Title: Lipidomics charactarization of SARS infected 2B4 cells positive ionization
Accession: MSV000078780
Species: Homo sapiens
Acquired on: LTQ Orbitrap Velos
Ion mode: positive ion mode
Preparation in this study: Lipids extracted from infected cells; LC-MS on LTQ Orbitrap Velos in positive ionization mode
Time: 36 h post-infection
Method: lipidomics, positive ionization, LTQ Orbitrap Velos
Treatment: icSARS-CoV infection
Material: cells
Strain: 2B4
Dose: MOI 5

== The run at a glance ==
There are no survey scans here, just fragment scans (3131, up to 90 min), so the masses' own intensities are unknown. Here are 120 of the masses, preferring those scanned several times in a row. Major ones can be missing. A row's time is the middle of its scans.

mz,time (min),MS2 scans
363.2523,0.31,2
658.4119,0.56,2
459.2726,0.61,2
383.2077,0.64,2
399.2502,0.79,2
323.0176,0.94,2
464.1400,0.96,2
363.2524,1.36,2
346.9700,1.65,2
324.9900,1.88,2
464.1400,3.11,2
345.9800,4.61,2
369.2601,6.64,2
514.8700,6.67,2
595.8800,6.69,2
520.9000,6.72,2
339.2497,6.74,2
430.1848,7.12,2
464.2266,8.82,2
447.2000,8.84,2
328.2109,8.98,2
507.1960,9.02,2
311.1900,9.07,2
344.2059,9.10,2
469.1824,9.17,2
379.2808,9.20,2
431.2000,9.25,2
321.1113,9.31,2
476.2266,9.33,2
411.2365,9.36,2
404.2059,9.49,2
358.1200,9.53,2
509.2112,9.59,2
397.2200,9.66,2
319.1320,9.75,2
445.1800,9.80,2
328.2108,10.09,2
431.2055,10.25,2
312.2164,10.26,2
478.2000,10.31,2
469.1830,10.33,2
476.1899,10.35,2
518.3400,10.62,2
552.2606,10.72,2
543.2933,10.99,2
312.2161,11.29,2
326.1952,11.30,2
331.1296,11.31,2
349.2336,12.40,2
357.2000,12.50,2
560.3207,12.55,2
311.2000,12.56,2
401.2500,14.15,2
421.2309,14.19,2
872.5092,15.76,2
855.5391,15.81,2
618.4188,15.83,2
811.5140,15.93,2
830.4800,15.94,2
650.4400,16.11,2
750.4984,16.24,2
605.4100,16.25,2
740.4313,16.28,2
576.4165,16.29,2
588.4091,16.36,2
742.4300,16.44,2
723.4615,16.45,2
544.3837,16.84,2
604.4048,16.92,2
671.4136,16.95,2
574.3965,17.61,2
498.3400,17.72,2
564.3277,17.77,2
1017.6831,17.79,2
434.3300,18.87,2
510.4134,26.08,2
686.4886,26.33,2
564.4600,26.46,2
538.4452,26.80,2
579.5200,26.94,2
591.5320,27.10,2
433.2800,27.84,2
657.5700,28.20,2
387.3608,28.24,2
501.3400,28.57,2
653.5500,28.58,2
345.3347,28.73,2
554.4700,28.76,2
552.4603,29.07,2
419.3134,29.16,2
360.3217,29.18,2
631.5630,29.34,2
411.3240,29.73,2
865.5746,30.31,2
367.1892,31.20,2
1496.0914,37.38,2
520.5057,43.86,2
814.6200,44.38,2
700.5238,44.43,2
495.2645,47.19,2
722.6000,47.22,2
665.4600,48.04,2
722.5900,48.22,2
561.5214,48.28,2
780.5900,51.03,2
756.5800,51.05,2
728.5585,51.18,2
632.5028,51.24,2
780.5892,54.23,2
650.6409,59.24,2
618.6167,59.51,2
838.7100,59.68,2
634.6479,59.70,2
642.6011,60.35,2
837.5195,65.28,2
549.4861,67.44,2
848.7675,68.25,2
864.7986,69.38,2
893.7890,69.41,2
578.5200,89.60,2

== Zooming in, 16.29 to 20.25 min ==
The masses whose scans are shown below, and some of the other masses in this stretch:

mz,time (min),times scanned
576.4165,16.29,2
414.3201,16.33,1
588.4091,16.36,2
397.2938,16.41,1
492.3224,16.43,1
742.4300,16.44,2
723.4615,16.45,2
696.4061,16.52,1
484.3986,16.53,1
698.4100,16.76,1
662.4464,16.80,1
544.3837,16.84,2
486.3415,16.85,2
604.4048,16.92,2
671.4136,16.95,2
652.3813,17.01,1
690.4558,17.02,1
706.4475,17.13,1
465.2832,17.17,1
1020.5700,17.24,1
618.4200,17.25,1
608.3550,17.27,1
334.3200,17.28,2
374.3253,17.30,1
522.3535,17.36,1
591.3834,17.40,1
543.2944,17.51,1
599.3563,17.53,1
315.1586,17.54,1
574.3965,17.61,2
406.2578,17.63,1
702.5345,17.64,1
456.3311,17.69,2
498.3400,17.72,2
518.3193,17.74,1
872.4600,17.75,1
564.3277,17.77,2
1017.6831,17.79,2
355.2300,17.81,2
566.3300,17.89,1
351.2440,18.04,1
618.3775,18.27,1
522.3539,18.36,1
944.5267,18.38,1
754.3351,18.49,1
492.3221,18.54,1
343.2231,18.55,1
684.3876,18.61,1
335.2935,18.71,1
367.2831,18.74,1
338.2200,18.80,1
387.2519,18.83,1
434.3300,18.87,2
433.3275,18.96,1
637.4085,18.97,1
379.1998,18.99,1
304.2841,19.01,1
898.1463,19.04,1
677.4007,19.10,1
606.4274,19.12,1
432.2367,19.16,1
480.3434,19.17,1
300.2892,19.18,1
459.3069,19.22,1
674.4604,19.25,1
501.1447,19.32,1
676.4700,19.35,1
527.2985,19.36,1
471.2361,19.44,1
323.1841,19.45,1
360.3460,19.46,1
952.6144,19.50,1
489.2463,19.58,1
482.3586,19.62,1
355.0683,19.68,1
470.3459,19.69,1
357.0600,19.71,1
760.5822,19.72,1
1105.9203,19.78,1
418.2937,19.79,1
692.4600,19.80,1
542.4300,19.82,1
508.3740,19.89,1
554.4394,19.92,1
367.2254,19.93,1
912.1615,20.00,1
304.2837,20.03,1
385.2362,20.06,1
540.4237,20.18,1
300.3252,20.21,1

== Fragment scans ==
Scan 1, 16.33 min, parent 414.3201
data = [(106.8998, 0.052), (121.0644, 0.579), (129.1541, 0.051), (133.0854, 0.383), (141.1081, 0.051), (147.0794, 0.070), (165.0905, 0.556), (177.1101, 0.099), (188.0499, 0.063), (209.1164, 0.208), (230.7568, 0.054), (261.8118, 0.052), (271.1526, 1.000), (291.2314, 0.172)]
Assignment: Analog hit: MG 18:3 | [M+NH4]+ | delta +44.0262 | +C2H4O. Ion C23H44NO5+, neutral C23H40O5. The formula is firmer than the structure.
Assigned peaks: 121.0644 C8H9O+; 147.0794 C10H11O+; 165.0905 C10H13O2+; 209.1164 C12H17O3+; 271.1526 C14H23O5+ (loss of C9H21N)

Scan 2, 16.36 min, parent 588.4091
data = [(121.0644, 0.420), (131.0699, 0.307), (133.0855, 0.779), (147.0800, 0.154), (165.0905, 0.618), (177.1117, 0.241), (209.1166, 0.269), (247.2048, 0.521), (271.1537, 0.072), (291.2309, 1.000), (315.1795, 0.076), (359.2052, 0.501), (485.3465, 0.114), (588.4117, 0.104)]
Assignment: Ion C31H58NO9+, likely [M+NH4]+ of C31H54O9; structure open. Confidence 0.78.
Assigned peaks: 121.0644 C8H9O+; 131.0699 C6H11O3+; 147.0800 C10H11O+; 165.0905 C10H13O2+; 209.1166 C12H17O3+; 247.2048 C17H27O+; 271.1537 C14H23O5+; 291.2309 C19H31O2+; 315.1795 C16H27O6+; 359.2052 C18H31O7+; 485.3465 C27H49O7+ (loss of C4H9NO2); 588.4117 C31H58NO9+ (precursor)
Candidates for C31H54O9 [M+NH4]+, with the chance of each: 0.48 CCCCCCCCCc1ccc(OCCOCCOCCOCCOCCOCCOCCC(=O)OC)cc1; 0.15 CCCCCCCCCc1ccc(OCCOCCOCCOCCOCCOCCOCCCC(=O)O)cc1; 0.37 other

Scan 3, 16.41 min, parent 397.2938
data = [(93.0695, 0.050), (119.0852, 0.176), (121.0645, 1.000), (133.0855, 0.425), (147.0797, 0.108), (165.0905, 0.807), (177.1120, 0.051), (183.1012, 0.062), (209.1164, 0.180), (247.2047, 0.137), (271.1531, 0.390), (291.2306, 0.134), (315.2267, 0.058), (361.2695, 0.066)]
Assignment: Elutes with scan 1, and the two masses fit one molecule, C23H40O5, as [M+NH4]+ there and [M+H]+ here. Tentatively nonoxynol 4, CCCCCCCCCc1ccc(OCCOCCOCCOCCO)cc1 or a related isomer (C23H40O5, [M+H]+). Confidence 0.50.
Assigned peaks: 93.0695 C7H9+; 119.0852 C9H11+; 121.0645 C8H9O+; 147.0797 C10H11O+; 165.0905 C10H13O2+; 183.1012 C10H15O3+; 209.1164 C12H17O3+ (loss of C11H24O2); 247.2047 C17H27O+ (loss of C6H14O4); 271.1531 C14H23O5+ (loss of C9H18); 291.2306 C19H31O2+ (loss of C4H10O3)
Candidates for C23H40O5 [M+H]+, with the chance of each: 0.08 nonoxynol 4, CCCCCCCCCc1ccc(OCCOCCOCCOCCO)cc1; 0.06 CCCCCCC(C)(C)c1ccc(OCCOCCOCCOCCO)cc1; 0.86 other

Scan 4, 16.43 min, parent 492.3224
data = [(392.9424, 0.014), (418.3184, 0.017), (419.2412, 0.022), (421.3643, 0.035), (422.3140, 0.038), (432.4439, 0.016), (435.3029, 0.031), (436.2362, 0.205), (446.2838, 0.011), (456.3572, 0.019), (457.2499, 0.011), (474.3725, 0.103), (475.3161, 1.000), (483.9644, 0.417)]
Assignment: Best ion formula, uncertain: C28H47NO4P+. Another ion of the same compound would help confirm this. Some main peaks are unassigned, so the spectrum may be mixed.

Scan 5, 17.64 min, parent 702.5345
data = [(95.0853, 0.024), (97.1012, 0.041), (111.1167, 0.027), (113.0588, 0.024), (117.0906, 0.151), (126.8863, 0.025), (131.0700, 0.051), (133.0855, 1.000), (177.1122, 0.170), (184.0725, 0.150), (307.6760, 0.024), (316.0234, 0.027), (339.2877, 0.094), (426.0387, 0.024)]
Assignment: Ion C35H76NO12+, likely [M+NH4]+ of C35H72O12; structure open. Confidence 0.94.
Assigned peaks: 97.1012 C7H13+; 117.0906 C6H13O2+; 131.0700 C6H11O3+; 133.0855 C6H13O3+; 177.1122 C8H17O4+; 339.2877 C21H39O3+
Candidates for C35H72O12 [M+NH4]+, with the chance of each: 0.23 CCCCCCCCCCCCCOCCOCCOCCOCCOCCOCCOCCOCCOCCOCCOCCO; 0.11 CC(C)CCCCCCCCCCOCCOCCOCCOCCOCCOCCOCCOCCOCCOCCOCCO; 0.66 other

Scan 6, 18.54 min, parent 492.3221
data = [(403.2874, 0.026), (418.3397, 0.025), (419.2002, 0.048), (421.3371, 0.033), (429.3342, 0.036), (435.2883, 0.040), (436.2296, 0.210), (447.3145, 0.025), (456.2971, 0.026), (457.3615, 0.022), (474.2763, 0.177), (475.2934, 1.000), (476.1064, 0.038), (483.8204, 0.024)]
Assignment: Best ion formula, uncertain: C28H47NO4P+. Another ion of the same compound would help confirm this.

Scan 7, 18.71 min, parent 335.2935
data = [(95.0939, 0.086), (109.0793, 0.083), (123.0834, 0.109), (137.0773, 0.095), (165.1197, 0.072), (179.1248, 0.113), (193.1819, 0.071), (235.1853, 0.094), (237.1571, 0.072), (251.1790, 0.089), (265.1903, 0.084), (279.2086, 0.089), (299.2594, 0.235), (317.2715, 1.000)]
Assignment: Ion formula C22H39O2+; adduct and structure open. This scan alone may not settle the call. Some main peaks are unassigned, so the spectrum may be mixed.

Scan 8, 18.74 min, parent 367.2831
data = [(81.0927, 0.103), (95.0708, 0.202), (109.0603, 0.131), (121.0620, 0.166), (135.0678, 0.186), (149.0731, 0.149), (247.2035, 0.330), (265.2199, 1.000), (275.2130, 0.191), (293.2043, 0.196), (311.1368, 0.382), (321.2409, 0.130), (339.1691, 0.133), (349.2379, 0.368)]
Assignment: Best ion formula, uncertain: C22H39O4+. This scan alone may not settle the call. Some main peaks are unassigned, so the spectrum may be mixed.

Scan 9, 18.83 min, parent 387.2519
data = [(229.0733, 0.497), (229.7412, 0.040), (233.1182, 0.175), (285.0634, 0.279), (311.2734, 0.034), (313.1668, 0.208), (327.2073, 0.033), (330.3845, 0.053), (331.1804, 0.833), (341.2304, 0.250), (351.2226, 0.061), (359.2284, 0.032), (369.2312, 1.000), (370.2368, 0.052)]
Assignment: Best ion formula, uncertain: C24H35O4+. This scan alone may not settle the call. Some main peaks are unassigned, so the spectrum may be mixed.

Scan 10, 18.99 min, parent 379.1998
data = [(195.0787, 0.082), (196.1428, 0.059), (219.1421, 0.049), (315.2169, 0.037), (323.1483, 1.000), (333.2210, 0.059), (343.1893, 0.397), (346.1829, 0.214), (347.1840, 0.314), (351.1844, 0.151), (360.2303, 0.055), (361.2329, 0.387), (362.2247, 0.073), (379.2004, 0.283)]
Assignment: Best ion formula, uncertain: C20H33ClNaO3+. Another ion of the same compound would help confirm this. Some main peaks are unassigned, so the spectrum may be mixed.

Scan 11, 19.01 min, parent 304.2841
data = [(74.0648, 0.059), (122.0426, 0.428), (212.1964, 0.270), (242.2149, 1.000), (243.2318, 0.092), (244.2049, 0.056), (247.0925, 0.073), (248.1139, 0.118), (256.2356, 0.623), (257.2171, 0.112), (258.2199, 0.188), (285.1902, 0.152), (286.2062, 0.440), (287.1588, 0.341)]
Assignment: Best ion formula, uncertain: C17H38NO3+. This scan alone may not settle the call. Some main peaks are unassigned, so the spectrum may be mixed.

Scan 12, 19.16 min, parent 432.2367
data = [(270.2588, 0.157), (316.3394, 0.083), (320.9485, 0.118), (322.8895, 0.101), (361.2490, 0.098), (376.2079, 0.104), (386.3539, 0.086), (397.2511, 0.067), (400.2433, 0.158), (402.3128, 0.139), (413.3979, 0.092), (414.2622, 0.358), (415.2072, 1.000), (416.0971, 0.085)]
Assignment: Best ion formula, uncertain: C24H34NO6+. This scan alone may not settle the call.

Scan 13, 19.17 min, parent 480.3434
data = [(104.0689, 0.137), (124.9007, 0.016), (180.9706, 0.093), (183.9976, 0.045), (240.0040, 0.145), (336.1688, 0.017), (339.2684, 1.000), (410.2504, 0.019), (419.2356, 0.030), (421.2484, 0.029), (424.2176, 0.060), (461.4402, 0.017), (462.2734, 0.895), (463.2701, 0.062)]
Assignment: Ion formula C24H51NO6P+; adduct and structure open. This scan alone may not settle the call.

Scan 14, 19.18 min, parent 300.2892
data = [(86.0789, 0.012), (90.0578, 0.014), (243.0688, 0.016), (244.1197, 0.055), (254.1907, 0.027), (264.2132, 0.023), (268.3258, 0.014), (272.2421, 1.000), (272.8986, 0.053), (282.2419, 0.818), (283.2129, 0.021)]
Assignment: Best ion formula, uncertain: C18H38NO2+. Some main peaks are unassigned, so the spectrum may be mixed.

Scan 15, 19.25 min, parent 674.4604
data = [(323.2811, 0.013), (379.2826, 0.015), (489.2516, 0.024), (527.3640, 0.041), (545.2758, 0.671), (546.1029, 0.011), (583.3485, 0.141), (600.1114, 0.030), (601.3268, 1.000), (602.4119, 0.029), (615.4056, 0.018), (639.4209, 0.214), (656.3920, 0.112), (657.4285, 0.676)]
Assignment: Best ion formula, uncertain: C39H64NO8+. This scan alone may not settle the call. Some main peaks are unassigned, so the spectrum may be mixed.

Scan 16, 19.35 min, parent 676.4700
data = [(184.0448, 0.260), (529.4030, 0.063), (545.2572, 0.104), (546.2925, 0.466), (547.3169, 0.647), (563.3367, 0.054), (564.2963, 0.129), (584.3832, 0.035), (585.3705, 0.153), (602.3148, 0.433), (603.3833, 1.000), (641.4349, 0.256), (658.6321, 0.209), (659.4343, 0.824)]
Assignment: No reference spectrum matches. Formula candidates: C46H62NO3+, score 0.27. Neutral losses: H2O + NH3 to 641.4349.

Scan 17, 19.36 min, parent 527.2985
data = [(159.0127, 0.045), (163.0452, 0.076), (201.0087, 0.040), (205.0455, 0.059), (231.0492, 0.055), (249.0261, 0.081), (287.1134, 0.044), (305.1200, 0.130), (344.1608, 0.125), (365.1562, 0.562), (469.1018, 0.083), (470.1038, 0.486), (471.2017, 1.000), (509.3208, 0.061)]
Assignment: Best ion formula, uncertain: C31H43O7+. This scan alone may not settle the call. Some main peaks are unassigned, so the spectrum may be mixed.

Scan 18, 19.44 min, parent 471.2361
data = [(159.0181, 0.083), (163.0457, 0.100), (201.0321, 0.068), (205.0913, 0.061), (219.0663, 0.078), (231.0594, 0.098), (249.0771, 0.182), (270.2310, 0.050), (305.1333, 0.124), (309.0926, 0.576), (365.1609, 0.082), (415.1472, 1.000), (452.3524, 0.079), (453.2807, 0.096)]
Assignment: Ion formula C27H35O7+; adduct and structure open. This scan alone may not settle the call. Some main peaks are unassigned, so the spectrum may be mixed.

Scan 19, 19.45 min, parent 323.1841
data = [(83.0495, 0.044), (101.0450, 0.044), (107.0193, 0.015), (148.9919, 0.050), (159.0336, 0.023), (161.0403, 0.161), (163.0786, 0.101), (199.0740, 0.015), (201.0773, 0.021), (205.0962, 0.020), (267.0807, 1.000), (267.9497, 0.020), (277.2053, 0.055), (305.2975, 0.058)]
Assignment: Best ion formula, uncertain: C18H27O5+. This scan alone may not settle the call. Some main peaks are unassigned, so the spectrum may be mixed.

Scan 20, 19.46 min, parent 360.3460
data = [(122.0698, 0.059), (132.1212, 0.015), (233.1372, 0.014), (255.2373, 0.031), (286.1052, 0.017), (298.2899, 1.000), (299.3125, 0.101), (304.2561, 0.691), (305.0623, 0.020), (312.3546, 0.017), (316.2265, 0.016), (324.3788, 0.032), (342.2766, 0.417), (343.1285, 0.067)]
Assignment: Best ion formula, uncertain: C21H46NO3+.

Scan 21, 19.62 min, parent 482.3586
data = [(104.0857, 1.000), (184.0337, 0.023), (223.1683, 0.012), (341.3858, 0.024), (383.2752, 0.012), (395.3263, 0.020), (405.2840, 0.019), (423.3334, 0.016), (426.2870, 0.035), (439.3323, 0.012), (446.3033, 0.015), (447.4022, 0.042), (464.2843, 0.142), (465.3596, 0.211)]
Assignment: Ion formula C24H53NO6P+; adduct and structure open. This scan alone may not settle the call. Some main peaks are unassigned, so the spectrum may be mixed.

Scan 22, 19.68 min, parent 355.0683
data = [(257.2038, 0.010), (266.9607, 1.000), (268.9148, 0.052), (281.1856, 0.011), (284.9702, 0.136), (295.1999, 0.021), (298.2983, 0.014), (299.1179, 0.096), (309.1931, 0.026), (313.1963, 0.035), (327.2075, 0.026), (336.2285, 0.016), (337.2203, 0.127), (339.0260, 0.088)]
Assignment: Reads as inorganic or metal-containing ion. This scan alone may not settle the call. Confidence 0.78.

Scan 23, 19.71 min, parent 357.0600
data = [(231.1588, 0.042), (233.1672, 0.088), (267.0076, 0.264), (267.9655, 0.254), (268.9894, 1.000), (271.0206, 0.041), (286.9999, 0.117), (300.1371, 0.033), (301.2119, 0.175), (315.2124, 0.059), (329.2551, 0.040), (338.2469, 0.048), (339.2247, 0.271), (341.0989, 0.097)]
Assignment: Reads as inorganic or metal-containing ion. This scan alone may not settle the call. Confidence 0.63.

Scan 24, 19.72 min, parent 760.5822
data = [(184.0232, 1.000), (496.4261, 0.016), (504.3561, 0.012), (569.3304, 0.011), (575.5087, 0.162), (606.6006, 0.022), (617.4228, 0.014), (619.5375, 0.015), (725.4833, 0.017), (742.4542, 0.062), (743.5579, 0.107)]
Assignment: Best ion formula, uncertain: C42H83NO8P+. Confidence 0.87. Class: Glycerophospholipids.
Assigned peaks: 184.0232 C7H6NO5+; 743.5579 C42H80O8P+ (loss of NH3)

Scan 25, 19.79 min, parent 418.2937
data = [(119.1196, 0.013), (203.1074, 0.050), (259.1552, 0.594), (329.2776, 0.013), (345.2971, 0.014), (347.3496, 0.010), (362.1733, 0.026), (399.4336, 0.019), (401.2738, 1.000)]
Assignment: Best ion formula, uncertain: C25H40NO4+. Some main peaks are unassigned, so the spectrum may be mixed.

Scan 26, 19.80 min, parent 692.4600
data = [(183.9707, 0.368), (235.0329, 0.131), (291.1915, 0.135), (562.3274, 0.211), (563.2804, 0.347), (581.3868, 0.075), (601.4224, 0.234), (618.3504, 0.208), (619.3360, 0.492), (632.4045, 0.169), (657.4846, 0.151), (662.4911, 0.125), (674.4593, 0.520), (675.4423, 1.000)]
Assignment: Best ion formula, uncertain: C41H62N3O6+. This scan alone may not settle the call.

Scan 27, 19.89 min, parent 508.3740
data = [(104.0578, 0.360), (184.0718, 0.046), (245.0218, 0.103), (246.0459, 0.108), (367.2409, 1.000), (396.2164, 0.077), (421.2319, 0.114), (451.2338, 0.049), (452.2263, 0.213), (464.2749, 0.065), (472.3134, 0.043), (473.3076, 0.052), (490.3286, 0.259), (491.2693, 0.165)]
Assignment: Best ion formula, uncertain: C26H55NO6P+. Some main peaks are unassigned, so the spectrum may be mixed.

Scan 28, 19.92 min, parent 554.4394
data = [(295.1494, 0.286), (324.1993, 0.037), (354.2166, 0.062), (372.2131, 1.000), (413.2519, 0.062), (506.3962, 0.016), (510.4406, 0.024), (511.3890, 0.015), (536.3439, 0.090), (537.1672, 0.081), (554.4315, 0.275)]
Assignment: Ion formula C32H60NO6+; adduct and structure open. This scan alone may not settle the call. Some main peaks are unassigned, so the spectrum may be mixed.

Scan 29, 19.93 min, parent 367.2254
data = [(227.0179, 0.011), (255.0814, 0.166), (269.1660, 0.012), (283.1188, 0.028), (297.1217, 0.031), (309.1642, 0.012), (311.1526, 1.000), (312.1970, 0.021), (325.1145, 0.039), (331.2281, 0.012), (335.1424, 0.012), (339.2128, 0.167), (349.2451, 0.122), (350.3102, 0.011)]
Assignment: Best ion formula, uncertain: C24H31O3+. Another ion of the same compound would help confirm this. Some main peaks are unassigned, so the spectrum may be mixed.

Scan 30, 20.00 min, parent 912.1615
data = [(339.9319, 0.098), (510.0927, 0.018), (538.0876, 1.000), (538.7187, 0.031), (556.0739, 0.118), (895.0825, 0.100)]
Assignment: [M+H]+ of C27H44N7O20P3S; best candidate, uncertain: 3-Hydroxy-3-methylglutaryl-CoA, CC(O)(CC(=O)O)CC(=O)SCCNC(=O)CCNC(=O)C(O)C(C)(C)COP(=O)(O)OP(=O)(O)OCC1OC(n2cnc3c(N)ncnc32)C(O)C1OP(=O)(O)O. Confidence 0.61.
Candidates for C27H44N7O20P3S [M+H]+, with the chance of each: 0.61 3-Hydroxy-3-methylglutaryl-CoA, CC(O)(CC(=O)O)CC(=O)SCCNC(=O)CCNC(=O)C(O)C(C)(C)COP(=O)(O)OP(=O)(O)OCC1OC(n2cnc3c(N)ncnc32)C(O)C1OP(=O)(O)O; 0.07 3-Hydroxyadipyl-CoA, CC(C)(COP(=O)(O)OP(=O)(O)OCC1OC(n2cnc3c(N)ncnc32)C(O)C1OP(=O)(O)O)C(O)C(=O)NCCC(=O)NCCSC(=O)CC(O)CCC(=O)O; 0.03 2-hydroxyadipoyl-CoA, CC(C)(COP(=O)(O)OP(=O)(O)OCC1OC(n2cnc3c(N)ncnc32)C(O)C1OP(=O)(O)O)C(O)C(=O)NCCC(=O)NCCSC(=O)C(O)CCCC(=O)O; 0.29 other

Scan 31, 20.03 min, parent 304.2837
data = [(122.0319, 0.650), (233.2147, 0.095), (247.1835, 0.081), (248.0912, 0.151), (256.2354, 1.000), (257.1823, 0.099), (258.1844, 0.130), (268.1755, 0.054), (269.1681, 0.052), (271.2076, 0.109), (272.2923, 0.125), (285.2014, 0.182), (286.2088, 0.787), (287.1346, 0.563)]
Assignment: Best ion formula, uncertain: C17H38NO3+. This scan alone may not settle the call. Some main peaks are unassigned, so the spectrum may be mixed.

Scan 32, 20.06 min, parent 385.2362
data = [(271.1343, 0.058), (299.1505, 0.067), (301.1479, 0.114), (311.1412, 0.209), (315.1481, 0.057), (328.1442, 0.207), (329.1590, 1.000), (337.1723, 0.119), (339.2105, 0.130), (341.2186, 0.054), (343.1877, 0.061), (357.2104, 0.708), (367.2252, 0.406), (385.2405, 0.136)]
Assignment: Best ion formula, uncertain: C24H33O4+. This scan alone may not settle the call. Some main peaks are unassigned, so the spectrum may be mixed.

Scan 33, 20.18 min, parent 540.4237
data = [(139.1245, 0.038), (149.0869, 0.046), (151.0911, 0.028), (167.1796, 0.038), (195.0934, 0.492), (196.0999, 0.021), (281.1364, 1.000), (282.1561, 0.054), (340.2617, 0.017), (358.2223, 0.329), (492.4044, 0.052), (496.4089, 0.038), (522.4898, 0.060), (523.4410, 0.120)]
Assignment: Best ion formula, uncertain: C31H58NO6+. Confidence 0.81.
Assigned peaks: 281.1364 C15H21O5+; 358.2223 C18H32NO6+ (loss of C13H26); 492.4044 C30H54NO4+ (loss of CH4O2)

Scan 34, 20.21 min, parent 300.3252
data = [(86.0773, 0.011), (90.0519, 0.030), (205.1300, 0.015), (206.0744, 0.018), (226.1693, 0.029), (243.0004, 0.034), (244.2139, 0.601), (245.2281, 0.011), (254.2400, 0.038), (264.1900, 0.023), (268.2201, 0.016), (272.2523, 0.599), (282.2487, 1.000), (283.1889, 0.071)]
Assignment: Ion formula C19H42NO+; adduct and structure open. This scan alone may not settle the call. Some main peaks are unassigned, so the spectrum may be mixed.

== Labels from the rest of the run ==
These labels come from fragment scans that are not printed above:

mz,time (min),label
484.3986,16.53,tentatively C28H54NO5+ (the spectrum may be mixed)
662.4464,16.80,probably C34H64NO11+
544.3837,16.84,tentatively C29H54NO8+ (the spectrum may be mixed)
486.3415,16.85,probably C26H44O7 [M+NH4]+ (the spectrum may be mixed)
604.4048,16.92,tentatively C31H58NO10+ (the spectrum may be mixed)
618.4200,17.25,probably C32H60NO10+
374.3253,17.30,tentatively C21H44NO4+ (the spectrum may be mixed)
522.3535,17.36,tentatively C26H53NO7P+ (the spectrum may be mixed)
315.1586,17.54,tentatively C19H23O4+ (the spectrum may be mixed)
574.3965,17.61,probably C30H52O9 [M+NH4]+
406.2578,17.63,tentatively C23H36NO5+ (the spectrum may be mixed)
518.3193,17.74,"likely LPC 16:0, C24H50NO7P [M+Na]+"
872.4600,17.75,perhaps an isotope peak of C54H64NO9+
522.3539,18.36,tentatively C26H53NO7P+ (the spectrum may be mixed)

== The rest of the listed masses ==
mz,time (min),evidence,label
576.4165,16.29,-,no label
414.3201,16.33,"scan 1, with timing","probably [M+NH4]+ of the molecule that gives 397.2938 (tentatively nonoxynol 4 or an isomer), usually a lab contaminant"
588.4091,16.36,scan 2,probably C31H54O9 [M+NH4]+
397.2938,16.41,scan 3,"tentatively nonoxynol 4 or an isomer, C23H40O5 [M+H]+, usually a lab contaminant"
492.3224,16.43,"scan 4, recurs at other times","tentatively C28H47NO4P+ (the spectrum may be mixed) (perhaps background, or a peak's tail)"
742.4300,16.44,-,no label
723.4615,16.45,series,"likely an ethoxylated polymer, one of a series with steps of C2H4O"
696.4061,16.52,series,"likely an ethoxylated polymer, one of a series with steps of C2H4O"
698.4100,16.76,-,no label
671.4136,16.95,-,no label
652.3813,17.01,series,"likely an ethoxylated polymer, one of a series with steps of C2H4O"
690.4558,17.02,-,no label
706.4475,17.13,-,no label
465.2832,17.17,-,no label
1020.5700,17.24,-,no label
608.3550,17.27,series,"likely an ethoxylated polymer, one of a series with steps of C2H4O"
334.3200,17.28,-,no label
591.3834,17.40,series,"likely an ethoxylated polymer, one of a series with steps of C2H4O"
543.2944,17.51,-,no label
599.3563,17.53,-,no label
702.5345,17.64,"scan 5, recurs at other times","probably C35H72O12 [M+NH4]+ (perhaps background, or a peak's tail)"
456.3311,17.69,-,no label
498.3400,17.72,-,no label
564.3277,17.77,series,"likely an ethoxylated polymer, one of a series with steps of C2H4O"
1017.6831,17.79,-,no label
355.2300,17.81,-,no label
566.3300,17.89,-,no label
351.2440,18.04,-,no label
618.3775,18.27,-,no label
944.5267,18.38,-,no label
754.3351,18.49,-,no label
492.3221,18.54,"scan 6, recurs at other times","tentatively C28H47NO4P+ (perhaps background, or a peak's tail)"
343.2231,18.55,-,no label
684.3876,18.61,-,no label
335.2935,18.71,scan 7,probably C22H39O2+ (the spectrum may be mixed)
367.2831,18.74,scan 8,tentatively C22H39O4+ (the spectrum may be mixed)
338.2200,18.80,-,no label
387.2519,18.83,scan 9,tentatively C24H35O4+ (the spectrum may be mixed)
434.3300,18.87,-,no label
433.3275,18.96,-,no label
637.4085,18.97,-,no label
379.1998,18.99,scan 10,tentatively C20H33ClNaO3+ (the spectrum may be mixed)
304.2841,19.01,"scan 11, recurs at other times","tentatively C17H38NO3+ (the spectrum may be mixed) (perhaps background, or a peak's tail)"
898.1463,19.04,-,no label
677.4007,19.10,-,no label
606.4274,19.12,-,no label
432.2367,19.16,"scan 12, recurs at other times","tentatively C24H34NO6+ (perhaps background, or a peak's tail)"
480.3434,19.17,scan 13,probably C24H51NO6P+
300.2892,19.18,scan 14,tentatively C18H38NO2+ (the spectrum may be mixed)
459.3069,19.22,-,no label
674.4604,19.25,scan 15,tentatively C39H64NO8+ (the spectrum may be mixed)
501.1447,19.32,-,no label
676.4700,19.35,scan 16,no label
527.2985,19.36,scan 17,tentatively C31H43O7+ (the spectrum may be mixed)
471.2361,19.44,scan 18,probably C27H35O7+ (the spectrum may be mixed)
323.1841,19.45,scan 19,tentatively C18H27O5+ (the spectrum may be mixed)
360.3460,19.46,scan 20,tentatively C21H46NO3+
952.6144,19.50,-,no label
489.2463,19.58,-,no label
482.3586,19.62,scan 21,probably C24H53NO6P+ (the spectrum may be mixed)
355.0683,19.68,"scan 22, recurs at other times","probably an inorganic or metal-containing ion (perhaps background, or a peak's tail)"
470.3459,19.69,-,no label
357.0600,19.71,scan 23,probably an inorganic or metal-containing ion
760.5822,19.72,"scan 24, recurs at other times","tentatively C42H83NO8P+ (perhaps background, or a peak's tail)"
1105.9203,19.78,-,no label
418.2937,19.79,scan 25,tentatively C25H40NO4+ (the spectrum may be mixed)
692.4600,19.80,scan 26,tentatively C41H62N3O6+
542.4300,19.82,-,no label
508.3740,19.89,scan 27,tentatively C26H55NO6P+ (the spectrum may be mixed)
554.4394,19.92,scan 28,probably C32H60NO6+ (the spectrum may be mixed)
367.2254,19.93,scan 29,tentatively C24H31O3+ (the spectrum may be mixed)
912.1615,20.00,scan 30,"tentatively 3-Hydroxy-3-methylglutaryl-CoA, C27H44N7O20P3S [M+H]+"
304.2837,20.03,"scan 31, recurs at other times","tentatively C17H38NO3+ (the spectrum may be mixed) (perhaps background, or a peak's tail)"
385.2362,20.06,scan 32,tentatively C24H33O4+ (the spectrum may be mixed)
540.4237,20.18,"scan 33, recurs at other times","tentatively C31H58NO6+ (perhaps background, or a peak's tail)"
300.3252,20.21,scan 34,probably C19H42NO+ (the spectrum may be mixed)

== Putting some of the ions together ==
- At 16.41 min, 2 masses probably come from one molecule, tentatively nonoxynol 4 or an isomer (C23H40O5), usually a lab contaminant: 397.2938 [M+H]+ and 414.3201 [M+NH4]+.